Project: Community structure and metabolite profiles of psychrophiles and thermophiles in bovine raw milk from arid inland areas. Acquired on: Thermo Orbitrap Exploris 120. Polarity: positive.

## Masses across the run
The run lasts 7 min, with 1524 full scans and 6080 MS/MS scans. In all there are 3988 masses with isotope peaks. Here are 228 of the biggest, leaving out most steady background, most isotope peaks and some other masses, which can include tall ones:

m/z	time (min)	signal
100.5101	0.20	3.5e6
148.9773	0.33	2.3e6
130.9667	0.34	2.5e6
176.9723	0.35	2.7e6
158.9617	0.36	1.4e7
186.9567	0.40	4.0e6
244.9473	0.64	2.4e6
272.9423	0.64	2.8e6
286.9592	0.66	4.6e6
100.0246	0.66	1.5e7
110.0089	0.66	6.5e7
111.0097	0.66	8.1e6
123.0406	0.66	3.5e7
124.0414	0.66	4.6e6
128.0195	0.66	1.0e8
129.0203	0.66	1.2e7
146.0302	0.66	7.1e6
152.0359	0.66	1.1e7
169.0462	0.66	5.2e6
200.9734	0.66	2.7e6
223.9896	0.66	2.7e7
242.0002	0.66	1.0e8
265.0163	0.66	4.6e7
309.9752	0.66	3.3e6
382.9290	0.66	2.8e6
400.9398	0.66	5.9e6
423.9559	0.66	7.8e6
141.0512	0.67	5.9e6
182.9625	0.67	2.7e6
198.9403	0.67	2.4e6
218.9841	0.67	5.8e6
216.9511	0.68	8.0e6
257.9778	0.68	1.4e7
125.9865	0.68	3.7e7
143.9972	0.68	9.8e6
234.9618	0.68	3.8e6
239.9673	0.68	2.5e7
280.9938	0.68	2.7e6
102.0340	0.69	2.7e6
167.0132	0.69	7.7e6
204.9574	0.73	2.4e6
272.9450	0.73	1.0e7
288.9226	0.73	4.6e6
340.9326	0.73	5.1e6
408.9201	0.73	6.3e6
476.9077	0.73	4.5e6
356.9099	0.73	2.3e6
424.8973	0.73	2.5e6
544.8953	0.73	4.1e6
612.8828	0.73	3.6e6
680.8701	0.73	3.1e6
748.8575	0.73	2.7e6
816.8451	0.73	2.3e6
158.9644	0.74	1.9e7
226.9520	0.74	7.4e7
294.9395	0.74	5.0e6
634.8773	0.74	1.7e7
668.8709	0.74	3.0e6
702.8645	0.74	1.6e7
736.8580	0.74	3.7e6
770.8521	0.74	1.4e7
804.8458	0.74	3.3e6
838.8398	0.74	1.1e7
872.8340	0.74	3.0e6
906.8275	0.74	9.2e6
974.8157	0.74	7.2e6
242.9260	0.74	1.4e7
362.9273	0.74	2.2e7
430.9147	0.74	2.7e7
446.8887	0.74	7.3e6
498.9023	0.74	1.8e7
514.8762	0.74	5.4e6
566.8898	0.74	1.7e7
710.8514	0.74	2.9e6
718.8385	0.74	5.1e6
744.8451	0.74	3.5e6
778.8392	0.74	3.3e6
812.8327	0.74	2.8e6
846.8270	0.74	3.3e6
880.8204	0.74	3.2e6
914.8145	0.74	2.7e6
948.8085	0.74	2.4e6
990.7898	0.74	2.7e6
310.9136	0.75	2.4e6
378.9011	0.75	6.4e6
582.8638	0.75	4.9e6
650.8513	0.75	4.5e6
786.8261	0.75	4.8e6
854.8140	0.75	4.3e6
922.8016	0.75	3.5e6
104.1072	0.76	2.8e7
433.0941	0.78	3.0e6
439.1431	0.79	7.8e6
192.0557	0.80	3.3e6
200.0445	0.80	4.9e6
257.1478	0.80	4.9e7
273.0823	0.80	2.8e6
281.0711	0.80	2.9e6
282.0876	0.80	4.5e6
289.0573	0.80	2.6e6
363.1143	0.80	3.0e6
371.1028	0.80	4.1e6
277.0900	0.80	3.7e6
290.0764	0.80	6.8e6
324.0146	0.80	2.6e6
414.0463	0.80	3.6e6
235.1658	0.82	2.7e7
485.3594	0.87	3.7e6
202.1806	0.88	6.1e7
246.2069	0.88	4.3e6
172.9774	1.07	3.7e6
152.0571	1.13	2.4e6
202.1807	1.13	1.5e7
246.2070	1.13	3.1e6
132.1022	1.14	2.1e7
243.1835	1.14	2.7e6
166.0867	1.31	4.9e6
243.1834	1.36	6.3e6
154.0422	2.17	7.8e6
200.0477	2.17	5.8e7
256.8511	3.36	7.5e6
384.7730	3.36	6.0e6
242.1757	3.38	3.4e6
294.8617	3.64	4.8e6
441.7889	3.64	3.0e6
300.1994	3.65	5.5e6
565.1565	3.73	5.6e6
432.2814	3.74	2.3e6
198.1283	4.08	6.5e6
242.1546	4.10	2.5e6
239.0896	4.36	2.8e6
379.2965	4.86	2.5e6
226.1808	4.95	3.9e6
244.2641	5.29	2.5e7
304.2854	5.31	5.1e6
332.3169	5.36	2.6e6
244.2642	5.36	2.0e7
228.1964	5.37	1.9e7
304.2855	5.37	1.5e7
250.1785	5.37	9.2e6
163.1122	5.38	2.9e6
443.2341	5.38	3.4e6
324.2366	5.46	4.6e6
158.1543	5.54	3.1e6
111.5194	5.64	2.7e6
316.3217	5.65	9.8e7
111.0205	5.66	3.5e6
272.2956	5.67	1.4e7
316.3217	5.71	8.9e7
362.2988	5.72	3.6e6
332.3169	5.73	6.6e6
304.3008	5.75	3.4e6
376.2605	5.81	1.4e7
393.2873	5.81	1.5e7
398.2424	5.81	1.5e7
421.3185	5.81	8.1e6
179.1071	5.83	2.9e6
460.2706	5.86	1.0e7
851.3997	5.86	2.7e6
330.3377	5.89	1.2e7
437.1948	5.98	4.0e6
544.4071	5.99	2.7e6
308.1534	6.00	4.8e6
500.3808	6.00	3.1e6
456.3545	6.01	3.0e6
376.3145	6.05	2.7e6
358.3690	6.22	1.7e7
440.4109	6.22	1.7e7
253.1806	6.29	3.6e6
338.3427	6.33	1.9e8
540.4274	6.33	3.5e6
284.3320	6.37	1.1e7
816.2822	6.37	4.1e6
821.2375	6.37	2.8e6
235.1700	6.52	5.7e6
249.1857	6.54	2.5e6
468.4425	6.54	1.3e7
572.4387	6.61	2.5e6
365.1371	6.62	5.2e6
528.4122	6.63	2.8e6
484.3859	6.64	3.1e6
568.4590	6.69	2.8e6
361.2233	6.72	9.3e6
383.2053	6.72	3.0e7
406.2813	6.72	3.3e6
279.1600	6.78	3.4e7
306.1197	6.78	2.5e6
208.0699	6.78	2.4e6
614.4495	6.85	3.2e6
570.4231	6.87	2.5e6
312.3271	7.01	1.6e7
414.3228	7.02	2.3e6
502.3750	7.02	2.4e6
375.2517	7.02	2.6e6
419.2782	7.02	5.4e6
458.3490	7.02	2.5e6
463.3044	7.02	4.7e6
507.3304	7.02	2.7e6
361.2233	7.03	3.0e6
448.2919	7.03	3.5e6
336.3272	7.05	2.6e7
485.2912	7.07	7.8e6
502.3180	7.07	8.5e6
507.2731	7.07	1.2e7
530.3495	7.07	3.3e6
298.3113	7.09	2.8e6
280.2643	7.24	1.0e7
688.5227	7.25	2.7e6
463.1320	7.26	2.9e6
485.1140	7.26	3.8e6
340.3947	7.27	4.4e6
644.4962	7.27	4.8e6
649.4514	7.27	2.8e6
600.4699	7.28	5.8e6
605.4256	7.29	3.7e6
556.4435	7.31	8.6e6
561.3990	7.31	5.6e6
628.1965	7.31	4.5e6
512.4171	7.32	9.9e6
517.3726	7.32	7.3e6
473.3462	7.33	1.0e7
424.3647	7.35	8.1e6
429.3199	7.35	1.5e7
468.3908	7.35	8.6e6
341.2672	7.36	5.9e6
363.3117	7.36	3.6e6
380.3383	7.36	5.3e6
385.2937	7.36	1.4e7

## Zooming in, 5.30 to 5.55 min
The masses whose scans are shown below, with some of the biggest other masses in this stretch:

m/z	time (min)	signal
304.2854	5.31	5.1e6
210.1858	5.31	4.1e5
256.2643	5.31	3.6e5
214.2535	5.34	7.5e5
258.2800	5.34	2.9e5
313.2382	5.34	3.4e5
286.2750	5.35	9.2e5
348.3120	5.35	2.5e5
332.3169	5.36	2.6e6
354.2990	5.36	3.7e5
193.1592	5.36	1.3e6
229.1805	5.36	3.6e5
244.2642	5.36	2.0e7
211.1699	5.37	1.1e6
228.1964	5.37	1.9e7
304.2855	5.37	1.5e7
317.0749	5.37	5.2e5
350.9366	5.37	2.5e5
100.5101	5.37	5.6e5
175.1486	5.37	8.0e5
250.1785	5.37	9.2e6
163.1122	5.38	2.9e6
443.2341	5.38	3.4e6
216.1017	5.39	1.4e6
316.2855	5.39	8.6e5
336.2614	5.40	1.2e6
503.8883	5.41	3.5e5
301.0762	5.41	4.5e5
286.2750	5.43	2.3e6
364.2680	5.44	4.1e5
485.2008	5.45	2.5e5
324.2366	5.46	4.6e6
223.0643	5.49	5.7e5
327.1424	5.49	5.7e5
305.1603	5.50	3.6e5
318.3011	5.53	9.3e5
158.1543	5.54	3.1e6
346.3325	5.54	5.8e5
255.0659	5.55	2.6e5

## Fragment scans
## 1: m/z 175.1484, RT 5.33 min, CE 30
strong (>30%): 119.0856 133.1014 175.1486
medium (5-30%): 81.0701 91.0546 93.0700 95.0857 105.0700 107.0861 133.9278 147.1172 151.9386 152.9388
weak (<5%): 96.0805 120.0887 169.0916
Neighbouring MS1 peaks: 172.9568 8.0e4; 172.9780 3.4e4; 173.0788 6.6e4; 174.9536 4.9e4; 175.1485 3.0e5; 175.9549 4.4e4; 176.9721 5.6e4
The ion is C13H19+. Possibly formed in the source. Estimated probability 1.00.
Assigned peaks:
- 81.0701 C6H9+ loss of C7H10
- 91.0546 C7H7+ loss of C6H12
- 93.0700 C7H9+ loss of C6H10
- 95.0857 C7H11+ loss of C6H8
- 105.0700 C8H9+ loss of C5H10
- 107.0861 C8H11+ loss of C5H8
- 119.0856 C9H11+ loss of C4H8
- 133.1014 C10H13+ loss of C3H6
- 147.1172 C11H15+ loss of C2H4
- 175.1486 precursor

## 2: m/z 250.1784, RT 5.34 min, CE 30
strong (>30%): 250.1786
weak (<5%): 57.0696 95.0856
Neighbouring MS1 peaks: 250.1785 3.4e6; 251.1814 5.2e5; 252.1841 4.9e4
Ion C13H25NNaO2+, likely [M+Na]+ of C13H25NO2; structure open. This ion alone may not settle the call. Estimated probability 0.80.
Assigned peaks:
- 57.0696 C4H9+ loss of C9H16NNaO2
- 95.0856 C7H11+ loss of C6H14NNaO2
- 250.1786 precursor

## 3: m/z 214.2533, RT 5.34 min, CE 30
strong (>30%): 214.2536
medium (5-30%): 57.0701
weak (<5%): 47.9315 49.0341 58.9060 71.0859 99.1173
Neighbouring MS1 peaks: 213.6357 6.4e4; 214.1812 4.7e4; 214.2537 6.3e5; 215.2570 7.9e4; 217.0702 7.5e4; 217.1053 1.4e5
The ion is C14H32N+. Estimated probability 1.00. Class: Organonitrogen compounds.
Assigned peaks:
- 57.0701 C4H9+ loss of C10H23N
- 71.0859 C5H11+ loss of C9H21N
- 99.1173 C7H15+ loss of C7H17N
- 214.2536 precursor

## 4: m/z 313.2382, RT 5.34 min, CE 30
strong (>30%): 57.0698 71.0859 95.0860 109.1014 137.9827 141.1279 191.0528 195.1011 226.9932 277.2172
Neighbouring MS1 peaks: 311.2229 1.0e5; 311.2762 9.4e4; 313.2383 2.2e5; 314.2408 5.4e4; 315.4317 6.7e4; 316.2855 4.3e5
The ion is C18H33O4+. Estimated probability 0.92.
Assigned peaks:
- 57.0698 C4H9+
- 71.0859 C5H11+
- 95.0860 C7H11+
- 109.1014 C8H13+
- 141.1279 C9H17O+ loss of C9H16O3
- 277.2172 C18H29O2+ loss of 2 H2O

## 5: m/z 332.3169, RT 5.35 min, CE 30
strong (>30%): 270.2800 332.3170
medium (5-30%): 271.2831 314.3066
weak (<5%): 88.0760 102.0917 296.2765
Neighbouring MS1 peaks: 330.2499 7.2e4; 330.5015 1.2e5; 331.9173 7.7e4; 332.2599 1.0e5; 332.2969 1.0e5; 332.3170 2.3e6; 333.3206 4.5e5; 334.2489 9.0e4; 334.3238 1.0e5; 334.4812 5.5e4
Ion C19H42NO3+, likely [M+H]+ of C19H41NO3; structure open. Estimated probability 0.89.
Assigned peaks:
- 88.0760 C4H10NO+
- 102.0917 C5H12NO+
- 270.2800 C17H36NO+ loss of C2H6O2
- 314.3066 C19H40NO2+ loss of H2O
- 332.3170 precursor
Candidates for C19H41NO3 [M+H]+, with the chance of each:
- CCCCCCCCCCCCCN(CCO)CCOCCO (in silico) (20%)
- not listed (80%)

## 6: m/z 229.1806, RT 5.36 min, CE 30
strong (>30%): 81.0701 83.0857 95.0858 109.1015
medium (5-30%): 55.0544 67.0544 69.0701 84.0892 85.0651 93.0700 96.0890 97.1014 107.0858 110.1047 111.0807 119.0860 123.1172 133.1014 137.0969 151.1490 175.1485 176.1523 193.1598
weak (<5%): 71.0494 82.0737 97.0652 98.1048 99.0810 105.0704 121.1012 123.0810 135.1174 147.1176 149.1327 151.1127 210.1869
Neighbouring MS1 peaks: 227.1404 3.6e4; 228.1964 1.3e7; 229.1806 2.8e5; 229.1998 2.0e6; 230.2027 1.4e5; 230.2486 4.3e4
Ion C13H25O3+, likely [M+H]+ of C13H24O3; structure open. Estimated probability 0.86. The spectrum may be mixed.
Assigned peaks:
- 55.0544 C4H7+ loss of C9H18O3
- 67.0544 C5H7+ loss of C8H18O3
- 69.0701 C5H9+ loss of C8H16O3
- 71.0494 C4H7O+ loss of C9H18O2
- 81.0701 C6H9+ loss of C7H16O3
- 83.0857 C6H11+ loss of C7H14O3
- 85.0651 C5H9O+ loss of C8H16O2
- 93.0700 C7H9+
- 95.0858 C7H11+ loss of C6H14O3
- 97.0652 C6H9O+ loss of C7H16O2
- 97.1014 C7H13+ loss of C6H12O3
- 107.0858 C8H11+
- 109.1015 C8H13+ loss of C5H12O3
- 111.0807 C7H11O+ loss of C6H14O2
- 119.0860 C9H11+
- 121.1012 C9H13+
- 123.0810 C8H11O+
- 123.1172 C9H15+ loss of C4H10O3
- 133.1014 C10H13+
- 147.1176 C11H15+
- 149.1327 C11H17+
- 151.1490 C11H19+ loss of C2H6O3
- 175.1485 C13H19+ loss of 3 H2O
- 193.1598 C13H21O+ loss of 2 H2O
Candidates for C13H24O3 [M+H]+, with the chance of each:
- 12-keto tridecanoic acid, CC(=O)CCCCCCCCCCC(=O)O (15%)
- not listed (85%)

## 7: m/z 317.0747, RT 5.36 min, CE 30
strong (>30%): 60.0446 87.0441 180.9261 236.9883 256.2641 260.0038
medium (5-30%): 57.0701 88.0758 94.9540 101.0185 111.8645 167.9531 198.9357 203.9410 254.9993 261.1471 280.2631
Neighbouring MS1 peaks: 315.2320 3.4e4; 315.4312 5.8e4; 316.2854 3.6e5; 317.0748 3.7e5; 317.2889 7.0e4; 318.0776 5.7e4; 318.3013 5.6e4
Fragments with one fitting formula: 88.0758 C4H10NO+, 87.0441 C4H7O2+, 60.0446 C2H6NO+, 57.0701 C4H9+. The spectrum may be mixed.

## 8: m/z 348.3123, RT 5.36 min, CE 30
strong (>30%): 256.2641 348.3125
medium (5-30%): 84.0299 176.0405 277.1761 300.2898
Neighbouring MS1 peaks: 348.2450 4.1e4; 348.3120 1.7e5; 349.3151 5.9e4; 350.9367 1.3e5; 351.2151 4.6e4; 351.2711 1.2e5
The ion is C19H42NO4+. A better scan would help confirm this. Estimated probability 0.96.
Assigned peaks:
- 256.2641 C16H34NO+ loss of C3H8O3
- 300.2898 C18H38NO2+ loss of CH4O2
- 348.3125 precursor

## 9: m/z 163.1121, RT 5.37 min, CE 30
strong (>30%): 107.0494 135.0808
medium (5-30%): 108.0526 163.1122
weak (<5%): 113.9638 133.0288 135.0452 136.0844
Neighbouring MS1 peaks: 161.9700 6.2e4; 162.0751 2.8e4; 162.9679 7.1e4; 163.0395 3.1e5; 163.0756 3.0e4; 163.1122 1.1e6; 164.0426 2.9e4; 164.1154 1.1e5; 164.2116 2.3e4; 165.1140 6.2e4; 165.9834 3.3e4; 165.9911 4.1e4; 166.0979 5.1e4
The ion is C11H15O+. Estimated probability 1.00.
Assigned peaks:
- 107.0494 C7H7O+ loss of C4H8
- 135.0808 C9H11O+ loss of C2H4
- 163.1122 precursor
Candidates for C11H16O2 [M+H-H2O]+, with the chance of each:
- 1-(4-ethoxyphenyl)propan-1-ol, CCOc1ccc(C(O)CC)cc1 (18%)
- not listed (82%)

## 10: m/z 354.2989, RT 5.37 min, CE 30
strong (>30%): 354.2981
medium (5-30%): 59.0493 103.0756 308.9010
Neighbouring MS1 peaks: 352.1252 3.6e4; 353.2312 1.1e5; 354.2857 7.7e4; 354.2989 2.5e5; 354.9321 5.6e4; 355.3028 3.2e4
Comes out with scan 5, and the two masses fit one molecule, C19H41NO3, as [M+H]+ there and [M+Na]+ here. That would make the ion C19H41NNaO3+.
Assigned peaks:
- 59.0493 C3H7O+
- 103.0756 C5H11O2+
- 354.2981 precursor

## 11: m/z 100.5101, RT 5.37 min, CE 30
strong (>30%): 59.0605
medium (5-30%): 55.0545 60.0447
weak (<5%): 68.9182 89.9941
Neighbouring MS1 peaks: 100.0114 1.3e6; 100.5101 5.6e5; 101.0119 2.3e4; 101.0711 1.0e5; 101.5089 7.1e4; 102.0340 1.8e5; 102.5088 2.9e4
No confident match or formula. The spectrum may be mixed.

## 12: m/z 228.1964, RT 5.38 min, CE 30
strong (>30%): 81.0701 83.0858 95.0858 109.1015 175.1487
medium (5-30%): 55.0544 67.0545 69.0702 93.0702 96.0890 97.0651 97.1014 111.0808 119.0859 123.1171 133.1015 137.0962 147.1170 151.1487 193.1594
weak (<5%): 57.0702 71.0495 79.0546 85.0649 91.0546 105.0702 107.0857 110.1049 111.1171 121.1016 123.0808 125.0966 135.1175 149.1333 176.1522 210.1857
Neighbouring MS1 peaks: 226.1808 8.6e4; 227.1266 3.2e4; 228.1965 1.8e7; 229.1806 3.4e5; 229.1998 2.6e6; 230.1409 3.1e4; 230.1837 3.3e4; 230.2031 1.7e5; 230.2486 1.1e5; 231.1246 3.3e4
Appears at about the same time as scan 2, and the two masses fit one molecule, C13H25NO2, as [M+Na]+ there and [M+H]+ here. That would make the ion C13H26NO2+.
Assigned peaks:
- 55.0544 C4H7+ loss of C9H19NO2
- 67.0545 C5H7+ loss of C8H19NO2
- 69.0702 C5H9+ loss of C8H17NO2
- 71.0495 C4H7O+ loss of C9H19NO
- 79.0546 C6H7+
- 81.0701 C6H9+ loss of C7H17NO2
- 83.0858 C6H11+ loss of C7H15NO2
- 85.0649 C5H9O+ loss of C8H17NO
- 93.0702 C7H9+
- 95.0858 C7H11+ loss of C6H15NO2
- 97.0651 C6H9O+ loss of C7H17NO
- 97.1014 C7H13+ loss of C6H13NO2
- 107.0857 C8H11+
- 109.1015 C8H13+ loss of C5H13NO2
- 111.0808 C7H11O+ loss of C6H15NO
- 119.0859 C9H11+
- 123.1171 C9H15+ loss of C4H11NO2
- 133.1015 C10H13+
- 147.1170 C11H15+
- 149.1333 C11H17+
- 151.1487 C11H19+ loss of C2H7NO2
- 175.1487 C13H19+ loss of 2 H2O + NH3
- 193.1594 C13H21O+ loss of H2O + NH3
- 210.1857 C13H24NO+ loss of H2O

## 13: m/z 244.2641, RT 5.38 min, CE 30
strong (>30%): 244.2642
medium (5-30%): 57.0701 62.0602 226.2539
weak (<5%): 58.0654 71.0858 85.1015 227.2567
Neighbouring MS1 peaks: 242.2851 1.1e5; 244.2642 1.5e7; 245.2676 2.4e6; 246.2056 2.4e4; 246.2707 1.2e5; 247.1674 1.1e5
The ion is C15H34NO+. Estimated probability 1.00.
Assigned peaks:
- 57.0701 C4H9+ loss of C11H25NO
- 58.0654 C3H8N+ loss of C12H26O
- 62.0602 C2H8NO+ loss of C13H26
- 71.0858 C5H11+ loss of C10H23NO
- 85.1015 C6H13+ loss of C9H21NO
- 226.2539 C15H32N+ loss of H2O
- 244.2642 precursor

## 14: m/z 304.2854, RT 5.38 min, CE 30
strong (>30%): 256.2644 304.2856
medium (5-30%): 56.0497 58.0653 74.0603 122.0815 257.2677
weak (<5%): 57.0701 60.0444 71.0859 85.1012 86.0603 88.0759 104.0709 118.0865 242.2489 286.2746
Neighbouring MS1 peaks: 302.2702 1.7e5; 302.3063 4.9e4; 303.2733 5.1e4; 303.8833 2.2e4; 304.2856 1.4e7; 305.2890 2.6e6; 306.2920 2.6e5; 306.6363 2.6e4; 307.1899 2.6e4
Tentatively N,N-bis(2-hydroxyethyl)tridecan-1-amine oxide, CCCCCCCCCCCCC[N+]([O-])(CCO)CCO or a related isomer (C17H37NO3, [M+H]+). Estimated probability 0.55.
Assigned peaks:
- 56.0497 C3H6N+
- 57.0701 C4H9+
- 58.0653 C3H8N+
- 71.0859 C5H11+
- 74.0603 C3H8NO+
- 88.0759 C4H10NO+
- 118.0865 C5H12NO2+ loss of C12H26O
- 122.0815 C4H12NO3+ loss of C13H26
- 256.2644 C16H34NO+ loss of CH4O2
- 286.2746 C17H36NO2+ loss of H2O
- 304.2856 precursor

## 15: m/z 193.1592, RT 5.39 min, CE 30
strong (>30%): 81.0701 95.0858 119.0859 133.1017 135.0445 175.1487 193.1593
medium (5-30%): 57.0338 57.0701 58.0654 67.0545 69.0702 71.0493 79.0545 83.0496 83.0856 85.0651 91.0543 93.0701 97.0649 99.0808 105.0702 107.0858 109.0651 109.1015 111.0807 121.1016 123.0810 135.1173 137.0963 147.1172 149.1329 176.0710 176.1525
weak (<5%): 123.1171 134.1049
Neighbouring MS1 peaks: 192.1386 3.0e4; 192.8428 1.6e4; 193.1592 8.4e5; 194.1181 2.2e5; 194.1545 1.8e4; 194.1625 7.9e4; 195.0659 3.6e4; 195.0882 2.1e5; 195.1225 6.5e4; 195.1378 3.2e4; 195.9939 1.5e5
Comes out with scan 6, and together they fit one molecule, C13H24O3, as [M+H]+ there and [M+H-2H2O]+ here. So this ion is probably C13H21O+.
Assigned peaks:
- 57.0338 C3H5O+ loss of C10H16
- 57.0701 C4H9+ loss of C9H12O
- 67.0545 C5H7+ loss of C8H14O
- 69.0702 C5H9+ loss of C8H12O
- 71.0493 C4H7O+ loss of C9H14
- 79.0545 C6H7+ loss of C7H14O
- 81.0701 C6H9+ loss of C7H12O
- 83.0496 C5H7O+ loss of C8H14
- 83.0856 C6H11+ loss of C7H10O
- 85.0651 C5H9O+ loss of C8H12
- 91.0543 C7H7+ loss of C6H14O
- 93.0701 C7H9+ loss of C6H12O
- 95.0858 C7H11+ loss of C6H10O
- 97.0649 C6H9O+ loss of C7H12
- 99.0808 C6H11O+ loss of C7H10
- 105.0702 C8H9+ loss of C5H12O
- 107.0858 C8H11+ loss of C5H10O
- 109.0651 C7H9O+ loss of C6H12
- 109.1015 C8H13+ loss of C5H8O
- 111.0807 C7H11O+ loss of C6H10
- 119.0859 C9H11+ loss of C4H10O
- 121.1016 C9H13+ loss of C4H8O
- 123.0810 C8H11O+ loss of C5H10
- 133.1017 C10H13+ loss of C3H8O
- 135.1173 C10H15+ loss of C3H6O
- 137.0963 C9H13O+ loss of C4H8
- 147.1172 C11H15+ loss of C2H6O
- 149.1329 C11H17+ loss of C2H4O
- 175.1487 C13H19+ loss of H2O
- 193.1593 precursor

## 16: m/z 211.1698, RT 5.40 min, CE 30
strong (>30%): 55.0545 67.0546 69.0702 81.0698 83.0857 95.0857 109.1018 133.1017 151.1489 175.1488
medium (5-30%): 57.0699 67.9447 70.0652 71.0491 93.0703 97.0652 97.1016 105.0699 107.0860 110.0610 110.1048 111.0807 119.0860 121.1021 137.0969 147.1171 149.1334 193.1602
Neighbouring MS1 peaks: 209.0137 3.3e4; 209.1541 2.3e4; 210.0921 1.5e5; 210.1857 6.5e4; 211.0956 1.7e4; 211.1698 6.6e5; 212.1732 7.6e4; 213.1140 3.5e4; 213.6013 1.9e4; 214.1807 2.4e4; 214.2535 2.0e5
Comes out with scan 6, and the two masses fit one molecule, C13H24O3, as [M+H]+ there and [M+H-H2O]+ here. That would make the ion C13H23O2+.
Assigned peaks:
- 55.0545 C4H7+ loss of C9H16O2
- 57.0699 C4H9+ loss of C9H14O2
- 67.0546 C5H7+ loss of C8H16O2
- 69.0702 C5H9+ loss of C8H14O2
- 71.0491 C4H7O+ loss of C9H16O
- 81.0698 C6H9+ loss of C7H14O2
- 83.0857 C6H11+ loss of C7H12O2
- 93.0703 C7H9+ loss of C6H14O2
- 95.0857 C7H11+ loss of C6H12O2
- 97.0652 C6H9O+ loss of C7H14O
- 97.1016 C7H13+ loss of C6H10O2
- 105.0699 C8H9+
- 107.0860 C8H11+ loss of C5H12O2
- 109.1018 C8H13+ loss of C5H10O2
- 111.0807 C7H11O+ loss of C6H12O
- 121.1021 C9H13+ loss of C4H10O2
- 133.1017 C10H13+
- 137.0969 C9H13O+ loss of C4H10O
- 147.1171 C11H15+
- 149.1334 C11H17+ loss of C2H6O2
- 151.1489 C11H19+ loss of C2H4O2
- 175.1488 C13H19+ loss of 2 H2O
- 193.1602 C13H21O+ loss of H2O

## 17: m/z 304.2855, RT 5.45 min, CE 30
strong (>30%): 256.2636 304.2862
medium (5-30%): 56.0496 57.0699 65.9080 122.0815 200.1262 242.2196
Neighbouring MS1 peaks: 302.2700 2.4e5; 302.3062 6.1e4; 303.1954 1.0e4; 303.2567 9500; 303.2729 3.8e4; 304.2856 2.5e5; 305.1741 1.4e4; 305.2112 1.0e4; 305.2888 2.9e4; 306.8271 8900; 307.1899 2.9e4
Tentative composition C17H38NO3+. Estimated probability 0.54.
Assigned peaks:
- 56.0496 C3H6N+
- 57.0699 C4H9+
- 122.0815 C4H12NO3+ loss of C13H26
- 256.2636 C16H34NO+ loss of CH4O2
- 304.2862 precursor
Candidates, with the chance of each:
- N,N-bis(2-hydroxyethyl)tridecan-1-amine oxide, CCCCCCCCCCCCC[N+]([O-])(CCO)CCO as [M+H]+ (12%)
- tris(hydroxymethyl)-tetradecylazanium, CCCCCCCCCCCCCC[N+](CO)(CO)CO as [M]+ (4%)
- dodecyl-bis(2-hydroxyethyl)-(hydroxymethyl)azanium, CCCCCCCCCCCC[N+](CO)(CCO)CCO as [M]+ (3%)
- not listed (81%)

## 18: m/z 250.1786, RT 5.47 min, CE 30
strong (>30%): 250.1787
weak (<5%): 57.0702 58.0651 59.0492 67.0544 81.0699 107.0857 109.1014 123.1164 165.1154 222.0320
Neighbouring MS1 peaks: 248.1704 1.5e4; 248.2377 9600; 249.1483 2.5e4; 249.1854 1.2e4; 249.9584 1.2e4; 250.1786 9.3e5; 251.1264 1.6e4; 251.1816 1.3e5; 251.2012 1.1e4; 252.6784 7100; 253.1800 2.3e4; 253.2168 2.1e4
Ion C13H25NNaO2+, likely [M+Na]+ of C13H25NO2; structure open. This ion alone may not settle the call. Estimated probability 0.80.
Assigned peaks:
- 57.0702 C4H9+ loss of C9H16NNaO2
- 58.0651 C3H8N+ loss of C10H17NaO2
- 59.0492 C3H7O+ loss of C10H18NNaO
- 67.0544 C5H7+ loss of C8H18NNaO2
- 81.0699 C6H9+ loss of C7H16NNaO2
- 107.0857 C8H11+
- 109.1014 C8H13+ loss of C5H12NNaO2
- 123.1164 C9H15+ loss of C4H10NNaO2
- 250.1787 precursor

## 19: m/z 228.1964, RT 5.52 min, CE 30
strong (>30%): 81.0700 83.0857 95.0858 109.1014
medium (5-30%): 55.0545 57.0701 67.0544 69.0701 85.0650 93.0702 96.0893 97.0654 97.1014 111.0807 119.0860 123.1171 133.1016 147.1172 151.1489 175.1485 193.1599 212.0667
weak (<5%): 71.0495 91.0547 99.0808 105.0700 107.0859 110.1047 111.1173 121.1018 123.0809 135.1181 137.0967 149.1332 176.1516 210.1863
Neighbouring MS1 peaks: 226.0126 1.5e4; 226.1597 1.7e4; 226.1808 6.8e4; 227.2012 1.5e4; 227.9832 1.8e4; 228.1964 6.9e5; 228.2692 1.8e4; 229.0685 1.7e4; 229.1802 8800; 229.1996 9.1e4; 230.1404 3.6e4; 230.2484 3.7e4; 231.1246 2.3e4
Appears at about the same time as scan 2, and together they fit one molecule, C13H25NO2, as [M+Na]+ there and [M+H]+ here. The ion is then C13H26NO2+.
Assigned peaks:
- 55.0545 C4H7+ loss of C9H19NO2
- 57.0701 C4H9+ loss of C9H17NO2
- 67.0544 C5H7+ loss of C8H19NO2
- 69.0701 C5H9+ loss of C8H17NO2
- 81.0700 C6H9+ loss of C7H17NO2
- 83.0857 C6H11+ loss of C7H15NO2
- 85.0650 C5H9O+ loss of C8H17NO
- 93.0702 C7H9+
- 95.0858 C7H11+ loss of C6H15NO2
- 97.0654 C6H9O+ loss of C7H17NO
- 97.1014 C7H13+ loss of C6H13NO2
- 107.0859 C8H11+
- 109.1014 C8H13+ loss of C5H13NO2
- 111.0807 C7H11O+ loss of C6H15NO
- 119.0860 C9H11+
- 121.1018 C9H13+
- 123.0809 C8H11O+
- 123.1171 C9H15+ loss of C4H11NO2
- 133.1016 C10H13+
- 147.1172 C11H15+
- 151.1489 C11H19+ loss of C2H7NO2
- 175.1485 C13H19+ loss of 2 H2O + NH3
- 193.1599 C13H21O+ loss of H2O + NH3

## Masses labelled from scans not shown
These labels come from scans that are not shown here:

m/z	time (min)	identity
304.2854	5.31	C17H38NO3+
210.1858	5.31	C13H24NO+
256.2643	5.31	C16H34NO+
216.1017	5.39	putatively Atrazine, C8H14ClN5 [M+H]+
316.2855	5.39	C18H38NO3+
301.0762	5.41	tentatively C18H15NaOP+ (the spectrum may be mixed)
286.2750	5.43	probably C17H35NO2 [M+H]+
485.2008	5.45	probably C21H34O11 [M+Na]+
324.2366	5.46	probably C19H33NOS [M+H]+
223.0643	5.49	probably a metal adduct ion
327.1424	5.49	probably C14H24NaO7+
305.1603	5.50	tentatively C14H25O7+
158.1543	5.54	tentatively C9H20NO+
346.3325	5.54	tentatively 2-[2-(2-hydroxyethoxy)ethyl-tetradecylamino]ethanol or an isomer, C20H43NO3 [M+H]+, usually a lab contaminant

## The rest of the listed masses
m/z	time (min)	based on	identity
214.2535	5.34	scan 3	C14H32N+
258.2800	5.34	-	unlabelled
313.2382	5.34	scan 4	C18H33O4+
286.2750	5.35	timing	probably [M+H-H2O]+ of the molecule that gives 304.2855 (C17H37NO3), usually a lab contaminant
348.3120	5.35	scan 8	probably C19H42NO4+
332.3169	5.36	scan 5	probably C19H41NO3 [M+H]+
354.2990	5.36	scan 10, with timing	probably [M+Na]+ of the molecule that gives 332.3169 (C19H41NO3)
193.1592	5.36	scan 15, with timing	probably [M+H-2H2O]+ of the molecule that gives 229.1805 (C13H24O3)
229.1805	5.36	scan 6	probably C13H24O3 [M+H]+ (the spectrum may be mixed)
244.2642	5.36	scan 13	C15H34NO+
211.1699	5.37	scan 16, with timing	probably [M+H-H2O]+ of the molecule that gives 229.1805 (C13H24O3)
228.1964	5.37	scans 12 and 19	C13H26NO2+
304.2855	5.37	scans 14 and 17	tentatively N,N-bis(2-hydroxyethyl)tridecan-1-amine oxide or an isomer, C17H37NO3 [M+H]+, usually a lab contaminant
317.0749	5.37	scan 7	unlabelled
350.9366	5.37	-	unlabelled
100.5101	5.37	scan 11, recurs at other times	unlabelled (perhaps background, or a peak's tail)
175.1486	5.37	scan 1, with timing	C13H19+, probably an in-source fragment of the molecule that gives 228.1964 (C13H26NO2+)
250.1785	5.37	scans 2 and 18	probably C13H25NO2 [M+Na]+
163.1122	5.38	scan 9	C11H15O+
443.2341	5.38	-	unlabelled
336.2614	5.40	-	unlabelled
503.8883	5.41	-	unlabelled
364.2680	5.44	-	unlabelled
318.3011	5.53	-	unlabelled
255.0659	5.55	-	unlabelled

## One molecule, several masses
- At 5.36 min, 2 masses probably come from one molecule, C19H41NO3: 332.3169 [M+H]+ and 354.2990 [M+Na]+.
- At 5.36 min, 3 masses probably come from one molecule, C13H24O3: 229.1805 [M+H]+, 211.1699 [M+H-H2O]+ and 193.1592 [M+H-2H2O]+.
- At 5.37 min, 2 masses probably come from one molecule, tentatively N,N-bis(2-hydroxyethyl)tridecan-1-amine oxide or an isomer (C17H37NO3), usually a lab contaminant: 304.2855 [M+H]+ and 286.2750 [M+H-H2O]+.